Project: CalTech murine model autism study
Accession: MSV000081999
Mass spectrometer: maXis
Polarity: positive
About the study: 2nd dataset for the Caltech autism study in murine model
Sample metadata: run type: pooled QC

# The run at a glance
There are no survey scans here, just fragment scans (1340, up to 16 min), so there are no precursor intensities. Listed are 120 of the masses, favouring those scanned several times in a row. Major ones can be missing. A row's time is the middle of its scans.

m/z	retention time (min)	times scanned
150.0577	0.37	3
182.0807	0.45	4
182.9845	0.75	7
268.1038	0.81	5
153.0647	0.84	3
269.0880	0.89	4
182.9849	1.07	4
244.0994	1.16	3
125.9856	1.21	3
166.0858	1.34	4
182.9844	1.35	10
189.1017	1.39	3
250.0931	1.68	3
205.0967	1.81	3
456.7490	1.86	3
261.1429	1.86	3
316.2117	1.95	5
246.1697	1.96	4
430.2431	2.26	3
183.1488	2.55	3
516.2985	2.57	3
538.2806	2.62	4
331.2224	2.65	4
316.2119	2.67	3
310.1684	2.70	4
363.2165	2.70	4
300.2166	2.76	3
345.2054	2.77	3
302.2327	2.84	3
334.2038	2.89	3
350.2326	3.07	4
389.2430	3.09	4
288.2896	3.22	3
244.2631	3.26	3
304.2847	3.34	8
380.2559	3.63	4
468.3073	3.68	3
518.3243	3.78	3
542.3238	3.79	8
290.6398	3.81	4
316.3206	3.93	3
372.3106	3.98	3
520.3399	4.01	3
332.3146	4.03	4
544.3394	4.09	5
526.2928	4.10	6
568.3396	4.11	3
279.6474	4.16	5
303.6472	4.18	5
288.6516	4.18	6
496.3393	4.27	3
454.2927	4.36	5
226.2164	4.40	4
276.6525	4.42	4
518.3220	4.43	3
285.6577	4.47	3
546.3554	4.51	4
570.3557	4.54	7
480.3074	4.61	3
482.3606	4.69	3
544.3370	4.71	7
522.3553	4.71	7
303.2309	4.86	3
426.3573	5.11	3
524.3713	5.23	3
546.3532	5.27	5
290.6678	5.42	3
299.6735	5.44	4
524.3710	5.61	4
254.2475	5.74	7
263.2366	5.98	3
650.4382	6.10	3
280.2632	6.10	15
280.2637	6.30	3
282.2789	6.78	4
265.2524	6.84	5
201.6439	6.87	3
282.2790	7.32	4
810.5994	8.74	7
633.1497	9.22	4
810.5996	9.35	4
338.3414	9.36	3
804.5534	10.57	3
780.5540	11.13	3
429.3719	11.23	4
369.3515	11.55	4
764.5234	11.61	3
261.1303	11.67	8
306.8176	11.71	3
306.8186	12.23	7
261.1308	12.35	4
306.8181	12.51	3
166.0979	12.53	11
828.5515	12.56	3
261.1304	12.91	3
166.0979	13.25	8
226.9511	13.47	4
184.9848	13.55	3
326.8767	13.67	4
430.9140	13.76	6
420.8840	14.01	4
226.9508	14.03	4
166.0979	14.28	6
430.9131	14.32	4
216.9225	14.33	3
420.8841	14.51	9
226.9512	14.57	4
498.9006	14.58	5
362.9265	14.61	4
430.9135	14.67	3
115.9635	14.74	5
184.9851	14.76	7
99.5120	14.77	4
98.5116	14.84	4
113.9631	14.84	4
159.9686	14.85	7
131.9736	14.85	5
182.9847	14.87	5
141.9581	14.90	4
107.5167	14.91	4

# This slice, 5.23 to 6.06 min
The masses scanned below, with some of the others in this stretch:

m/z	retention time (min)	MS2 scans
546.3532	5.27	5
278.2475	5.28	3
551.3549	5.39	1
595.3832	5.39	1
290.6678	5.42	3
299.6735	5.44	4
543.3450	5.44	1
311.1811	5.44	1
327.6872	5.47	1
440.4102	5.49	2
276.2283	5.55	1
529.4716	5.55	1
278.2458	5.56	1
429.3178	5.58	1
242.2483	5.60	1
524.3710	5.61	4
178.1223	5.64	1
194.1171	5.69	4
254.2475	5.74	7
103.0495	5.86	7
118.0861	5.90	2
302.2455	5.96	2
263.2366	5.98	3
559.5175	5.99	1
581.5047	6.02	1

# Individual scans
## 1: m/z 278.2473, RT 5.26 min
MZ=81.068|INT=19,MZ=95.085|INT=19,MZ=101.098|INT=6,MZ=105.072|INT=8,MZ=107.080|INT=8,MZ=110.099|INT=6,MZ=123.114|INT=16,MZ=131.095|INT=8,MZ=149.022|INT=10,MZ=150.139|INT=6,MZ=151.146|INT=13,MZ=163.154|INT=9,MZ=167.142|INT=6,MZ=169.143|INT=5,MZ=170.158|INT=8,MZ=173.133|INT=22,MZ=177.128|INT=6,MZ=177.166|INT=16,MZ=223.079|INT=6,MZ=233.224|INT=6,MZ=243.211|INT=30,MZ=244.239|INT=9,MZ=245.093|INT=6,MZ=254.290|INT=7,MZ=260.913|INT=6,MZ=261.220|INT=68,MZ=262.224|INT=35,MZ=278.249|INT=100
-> Ion formula C18H32NO+; adduct and structure open.

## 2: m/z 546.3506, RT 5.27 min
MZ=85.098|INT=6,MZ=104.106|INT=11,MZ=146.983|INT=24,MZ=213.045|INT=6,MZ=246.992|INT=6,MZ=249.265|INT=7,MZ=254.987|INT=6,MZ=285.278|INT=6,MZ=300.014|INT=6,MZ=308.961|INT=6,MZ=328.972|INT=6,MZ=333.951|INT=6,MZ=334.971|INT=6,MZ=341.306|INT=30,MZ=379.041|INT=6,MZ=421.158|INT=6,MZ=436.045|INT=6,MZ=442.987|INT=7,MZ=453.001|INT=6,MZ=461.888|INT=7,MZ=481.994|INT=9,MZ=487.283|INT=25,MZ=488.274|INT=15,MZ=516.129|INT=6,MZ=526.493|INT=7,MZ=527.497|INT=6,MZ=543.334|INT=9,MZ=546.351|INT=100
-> Tentatively the lipid LPC 18:0 or its isomer PC O-18:0 (C26H54NO7P, [M+Na]+).

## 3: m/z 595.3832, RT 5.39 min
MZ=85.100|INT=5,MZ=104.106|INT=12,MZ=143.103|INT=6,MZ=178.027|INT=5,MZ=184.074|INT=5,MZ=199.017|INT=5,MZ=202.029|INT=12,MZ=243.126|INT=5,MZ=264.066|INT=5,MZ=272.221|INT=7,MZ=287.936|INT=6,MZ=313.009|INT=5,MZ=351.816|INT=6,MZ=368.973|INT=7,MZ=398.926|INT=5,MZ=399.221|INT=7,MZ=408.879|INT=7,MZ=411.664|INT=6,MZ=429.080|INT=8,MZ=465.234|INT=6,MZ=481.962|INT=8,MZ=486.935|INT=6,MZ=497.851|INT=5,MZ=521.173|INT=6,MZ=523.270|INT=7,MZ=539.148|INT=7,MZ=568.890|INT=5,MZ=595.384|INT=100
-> Low-mass fragments fit 104.106 C5H14NO+, 85.100 C6H13+. Commonly read as 104.106 (choline), though other structures fit.

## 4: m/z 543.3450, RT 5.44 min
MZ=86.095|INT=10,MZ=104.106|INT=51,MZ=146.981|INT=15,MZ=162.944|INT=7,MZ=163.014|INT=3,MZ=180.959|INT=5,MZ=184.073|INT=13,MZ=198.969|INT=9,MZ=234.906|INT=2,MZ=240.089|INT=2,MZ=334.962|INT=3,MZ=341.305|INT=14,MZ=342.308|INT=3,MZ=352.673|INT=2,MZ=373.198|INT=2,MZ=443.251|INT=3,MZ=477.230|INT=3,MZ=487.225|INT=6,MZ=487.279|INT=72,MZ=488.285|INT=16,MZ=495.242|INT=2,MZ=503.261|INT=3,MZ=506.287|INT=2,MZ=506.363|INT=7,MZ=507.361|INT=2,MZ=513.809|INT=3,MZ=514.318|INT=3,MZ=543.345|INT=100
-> Neutral losses: C4H8 to 487.279. Low-mass fragments fit 104.106 C5H14NO+, 86.095 C5H12N+. Commonly read as 104.106 (choline), though other structures fit.

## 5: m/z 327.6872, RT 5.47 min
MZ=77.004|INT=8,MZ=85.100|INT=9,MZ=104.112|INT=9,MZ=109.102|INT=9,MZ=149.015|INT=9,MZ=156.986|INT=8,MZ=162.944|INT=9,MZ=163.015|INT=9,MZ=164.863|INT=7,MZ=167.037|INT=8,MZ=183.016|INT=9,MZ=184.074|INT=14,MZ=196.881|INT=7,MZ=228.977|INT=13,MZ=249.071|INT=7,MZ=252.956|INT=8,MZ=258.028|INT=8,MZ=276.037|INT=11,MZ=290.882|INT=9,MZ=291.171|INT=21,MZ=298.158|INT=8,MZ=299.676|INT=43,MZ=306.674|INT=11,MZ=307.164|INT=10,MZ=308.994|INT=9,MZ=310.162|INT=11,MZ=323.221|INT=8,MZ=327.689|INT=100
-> Low-mass fragments fit 109.102 C8H13+, 85.100 C6H13+.

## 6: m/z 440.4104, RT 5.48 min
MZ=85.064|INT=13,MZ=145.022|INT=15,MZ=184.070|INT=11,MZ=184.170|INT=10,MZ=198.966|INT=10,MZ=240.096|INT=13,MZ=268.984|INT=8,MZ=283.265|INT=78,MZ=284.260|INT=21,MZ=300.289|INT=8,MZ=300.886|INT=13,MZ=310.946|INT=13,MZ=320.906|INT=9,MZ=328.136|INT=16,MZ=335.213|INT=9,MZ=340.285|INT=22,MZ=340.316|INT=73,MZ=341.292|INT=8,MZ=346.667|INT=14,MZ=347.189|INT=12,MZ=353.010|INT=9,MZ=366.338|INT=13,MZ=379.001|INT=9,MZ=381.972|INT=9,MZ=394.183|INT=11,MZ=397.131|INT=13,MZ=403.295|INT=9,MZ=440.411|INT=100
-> Best ion formula, uncertain: C27H54NO3+.

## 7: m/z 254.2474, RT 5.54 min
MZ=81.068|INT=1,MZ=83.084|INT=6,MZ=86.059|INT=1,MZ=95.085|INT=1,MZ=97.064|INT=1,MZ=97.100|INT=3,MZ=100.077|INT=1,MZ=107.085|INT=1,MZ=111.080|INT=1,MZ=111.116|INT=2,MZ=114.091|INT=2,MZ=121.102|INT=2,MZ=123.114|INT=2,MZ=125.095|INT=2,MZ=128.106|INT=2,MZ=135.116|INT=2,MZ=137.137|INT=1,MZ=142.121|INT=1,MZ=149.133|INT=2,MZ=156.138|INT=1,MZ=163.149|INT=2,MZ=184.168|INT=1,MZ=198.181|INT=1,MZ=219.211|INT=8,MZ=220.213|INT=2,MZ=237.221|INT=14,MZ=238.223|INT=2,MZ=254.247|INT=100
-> Ion C16H32NO+, likely [M+H]+ of C16H31NO; structure open. Estimated probability 0.89. Class: Fatty Acyls.
Peak formulas, by exact mass:
m/z 86.059 C4H8NO+
m/z 95.085 C7H11+
m/z 97.064 C6H9O+
m/z 97.100 C7H13+
m/z 107.085 C8H11+
m/z 111.080 C7H11O+
m/z 111.116 C8H15+
m/z 114.091 C6H12NO+
m/z 121.102 C9H13+
m/z 125.095 C8H13O+
m/z 128.106 C7H14NO+
m/z 135.116 C10H15+
m/z 142.121 C8H16NO+
m/z 156.138 C9H18NO+ (C7H14 lost)
m/z 184.168 C11H22NO+ (C5H10 lost)
m/z 219.211 C16H27+ (H2O + NH3 lost)
m/z 237.221 C16H29O+ (NH3 lost)
m/z 254.247 C16H32NO+ (precursor)

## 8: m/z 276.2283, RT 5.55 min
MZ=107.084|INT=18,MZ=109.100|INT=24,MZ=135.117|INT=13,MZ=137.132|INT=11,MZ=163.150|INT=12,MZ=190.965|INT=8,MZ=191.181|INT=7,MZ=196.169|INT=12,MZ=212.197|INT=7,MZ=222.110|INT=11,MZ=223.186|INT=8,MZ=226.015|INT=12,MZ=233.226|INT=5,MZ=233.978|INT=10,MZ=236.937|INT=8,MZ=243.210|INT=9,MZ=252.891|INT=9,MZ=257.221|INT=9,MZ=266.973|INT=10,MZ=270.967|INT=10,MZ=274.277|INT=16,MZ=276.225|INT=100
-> Low-mass fragments fit 137.132 C10H17+.

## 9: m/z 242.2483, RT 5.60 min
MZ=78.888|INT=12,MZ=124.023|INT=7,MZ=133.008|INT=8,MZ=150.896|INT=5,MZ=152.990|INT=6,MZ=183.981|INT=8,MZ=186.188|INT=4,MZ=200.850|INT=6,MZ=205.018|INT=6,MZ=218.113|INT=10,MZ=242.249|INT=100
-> Best ion formula, uncertain: C15H32NO+. A better scan would help confirm this.

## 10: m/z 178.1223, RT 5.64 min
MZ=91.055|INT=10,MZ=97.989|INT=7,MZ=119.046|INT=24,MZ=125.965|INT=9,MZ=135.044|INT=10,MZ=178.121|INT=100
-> Ion formula C11H16NO+; adduct and structure open.

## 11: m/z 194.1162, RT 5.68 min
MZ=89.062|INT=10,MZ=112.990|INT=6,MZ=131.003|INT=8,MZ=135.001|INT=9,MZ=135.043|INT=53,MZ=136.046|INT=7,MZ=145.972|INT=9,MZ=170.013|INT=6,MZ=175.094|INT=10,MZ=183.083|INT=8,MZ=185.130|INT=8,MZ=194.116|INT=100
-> Best ion formula, uncertain: C11H16NO2+. A better scan would help confirm this.

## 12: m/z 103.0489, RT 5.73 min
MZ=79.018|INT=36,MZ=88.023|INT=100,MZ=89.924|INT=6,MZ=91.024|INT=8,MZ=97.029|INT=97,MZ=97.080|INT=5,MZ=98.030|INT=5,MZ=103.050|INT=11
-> Unknown.

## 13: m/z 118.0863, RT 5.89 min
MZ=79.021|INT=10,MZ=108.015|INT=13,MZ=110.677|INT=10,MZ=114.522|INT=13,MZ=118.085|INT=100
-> Best ion formula, uncertain: C5H12NO2+. A better scan would help confirm this.

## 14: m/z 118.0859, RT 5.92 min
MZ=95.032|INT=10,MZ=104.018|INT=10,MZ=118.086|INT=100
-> Best ion formula, uncertain: C5H12NO2+. A better scan would help confirm this.

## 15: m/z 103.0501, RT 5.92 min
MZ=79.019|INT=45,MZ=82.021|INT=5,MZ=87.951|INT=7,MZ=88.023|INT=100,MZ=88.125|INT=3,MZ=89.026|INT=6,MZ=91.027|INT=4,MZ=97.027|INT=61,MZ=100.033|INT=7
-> Best ion formula, uncertain: C3H7N2O2+. Some main peaks are unassigned, so the spectrum may be mixed.

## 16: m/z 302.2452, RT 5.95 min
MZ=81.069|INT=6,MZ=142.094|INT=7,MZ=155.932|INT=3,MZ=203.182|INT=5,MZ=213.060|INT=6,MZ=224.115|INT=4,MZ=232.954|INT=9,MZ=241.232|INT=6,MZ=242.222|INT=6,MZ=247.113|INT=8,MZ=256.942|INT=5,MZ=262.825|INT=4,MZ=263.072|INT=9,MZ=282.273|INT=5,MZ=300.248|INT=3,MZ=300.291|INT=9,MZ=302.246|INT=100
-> Best ion formula, uncertain: C18H33NNaO+. This ion alone may not settle the call.

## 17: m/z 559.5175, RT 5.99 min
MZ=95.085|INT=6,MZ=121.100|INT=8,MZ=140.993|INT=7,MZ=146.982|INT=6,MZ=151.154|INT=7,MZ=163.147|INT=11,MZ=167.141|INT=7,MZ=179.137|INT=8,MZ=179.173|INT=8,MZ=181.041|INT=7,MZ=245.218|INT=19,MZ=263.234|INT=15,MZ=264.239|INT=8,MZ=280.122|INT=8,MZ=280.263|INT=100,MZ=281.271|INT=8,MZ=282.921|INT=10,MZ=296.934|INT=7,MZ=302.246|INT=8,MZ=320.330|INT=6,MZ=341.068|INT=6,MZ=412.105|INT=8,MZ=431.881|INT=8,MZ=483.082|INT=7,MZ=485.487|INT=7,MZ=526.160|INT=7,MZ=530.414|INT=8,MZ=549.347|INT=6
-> Best ion formula, uncertain: C36H67N2O2+. This ion alone may not settle the call. Estimated probability 0.58.
Peak formulas, by exact mass:
m/z 95.085 C7H11+
m/z 121.100 C9H13+
m/z 163.147 C12H19+
m/z 167.141 C11H19O+
m/z 280.263 C18H34NO+
m/z 302.246 C20H32NO+
m/z 320.330 C22H42N+

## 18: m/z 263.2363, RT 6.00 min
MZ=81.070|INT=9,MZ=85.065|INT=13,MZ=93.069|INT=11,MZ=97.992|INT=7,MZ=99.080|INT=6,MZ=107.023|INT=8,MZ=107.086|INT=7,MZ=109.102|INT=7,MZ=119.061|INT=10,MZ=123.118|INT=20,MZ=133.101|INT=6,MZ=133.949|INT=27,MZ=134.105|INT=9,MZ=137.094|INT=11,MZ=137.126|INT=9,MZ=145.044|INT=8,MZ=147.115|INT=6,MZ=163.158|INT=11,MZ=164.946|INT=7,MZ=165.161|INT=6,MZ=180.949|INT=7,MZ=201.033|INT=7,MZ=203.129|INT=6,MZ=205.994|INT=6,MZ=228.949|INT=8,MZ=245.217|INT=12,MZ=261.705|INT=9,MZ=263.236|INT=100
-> Best ion formula, uncertain: C18H31O+. A better scan would help confirm this.

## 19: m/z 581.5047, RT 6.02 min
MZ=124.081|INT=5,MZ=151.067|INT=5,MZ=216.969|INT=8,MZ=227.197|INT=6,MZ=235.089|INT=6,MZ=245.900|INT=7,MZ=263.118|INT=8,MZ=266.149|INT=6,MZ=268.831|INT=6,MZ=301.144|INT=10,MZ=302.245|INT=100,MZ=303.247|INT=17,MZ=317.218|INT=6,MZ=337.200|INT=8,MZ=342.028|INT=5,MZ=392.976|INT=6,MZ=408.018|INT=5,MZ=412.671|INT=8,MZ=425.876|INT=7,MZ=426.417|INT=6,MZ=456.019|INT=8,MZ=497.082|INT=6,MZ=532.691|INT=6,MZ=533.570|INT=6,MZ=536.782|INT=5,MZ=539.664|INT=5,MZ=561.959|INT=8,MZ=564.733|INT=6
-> Tentatively the lipid FA 18:2 amide (C18H33NO, [2M+Na]+). This ion alone may not settle the call. Estimated probability 0.60.
Peak formulas, by exact mass:
m/z 317.218 C17H30N2NaO2+

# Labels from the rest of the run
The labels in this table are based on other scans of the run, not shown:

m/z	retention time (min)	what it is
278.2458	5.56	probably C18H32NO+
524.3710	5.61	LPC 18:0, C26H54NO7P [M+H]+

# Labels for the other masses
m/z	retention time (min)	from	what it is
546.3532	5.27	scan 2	tentatively LPC 18:0 or its isomer PC O-18:0, C26H54NO7P [M+Na]+
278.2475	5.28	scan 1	probably C18H32NO+
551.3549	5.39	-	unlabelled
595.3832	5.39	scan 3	unlabelled
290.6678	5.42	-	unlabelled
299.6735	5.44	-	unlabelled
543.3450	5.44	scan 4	unlabelled
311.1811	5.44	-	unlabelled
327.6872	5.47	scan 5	unlabelled
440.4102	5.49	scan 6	tentatively C27H54NO3+
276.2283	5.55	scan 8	unlabelled
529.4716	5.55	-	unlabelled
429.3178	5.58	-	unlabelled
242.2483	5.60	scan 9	tentatively C15H32NO+
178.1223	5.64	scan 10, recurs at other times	probably C11H16NO+ (perhaps background, or a peak's tail)
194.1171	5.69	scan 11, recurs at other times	tentatively C11H16NO2+ (perhaps background, or a peak's tail)
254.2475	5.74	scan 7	probably C16H31NO [M+H]+
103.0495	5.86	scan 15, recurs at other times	tentatively C3H7N2O2+ (the spectrum may be mixed) (perhaps background, or a peak's tail)
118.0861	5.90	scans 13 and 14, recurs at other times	tentatively C5H12NO2+ (perhaps background, or a peak's tail)
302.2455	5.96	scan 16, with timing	probably [M+Na]+ of the molecule that gives 581.5047 (tentatively FA 18:2 amide)
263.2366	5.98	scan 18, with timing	probably [M+H-NH3]+ of the molecule that gives 581.5047 (tentatively FA 18:2 amide)
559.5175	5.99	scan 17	tentatively C36H67N2O2+
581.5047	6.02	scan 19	tentatively FA 18:2 amide, C18H33NO [2M+Na]+

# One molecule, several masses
- At 6.02 min, 3 masses probably come from one molecule, tentatively FA 18:2 amide (C18H33NO): 581.5047 [2M+Na]+, 302.2455 [M+Na]+ and 263.2366 [M+H-NH3]+.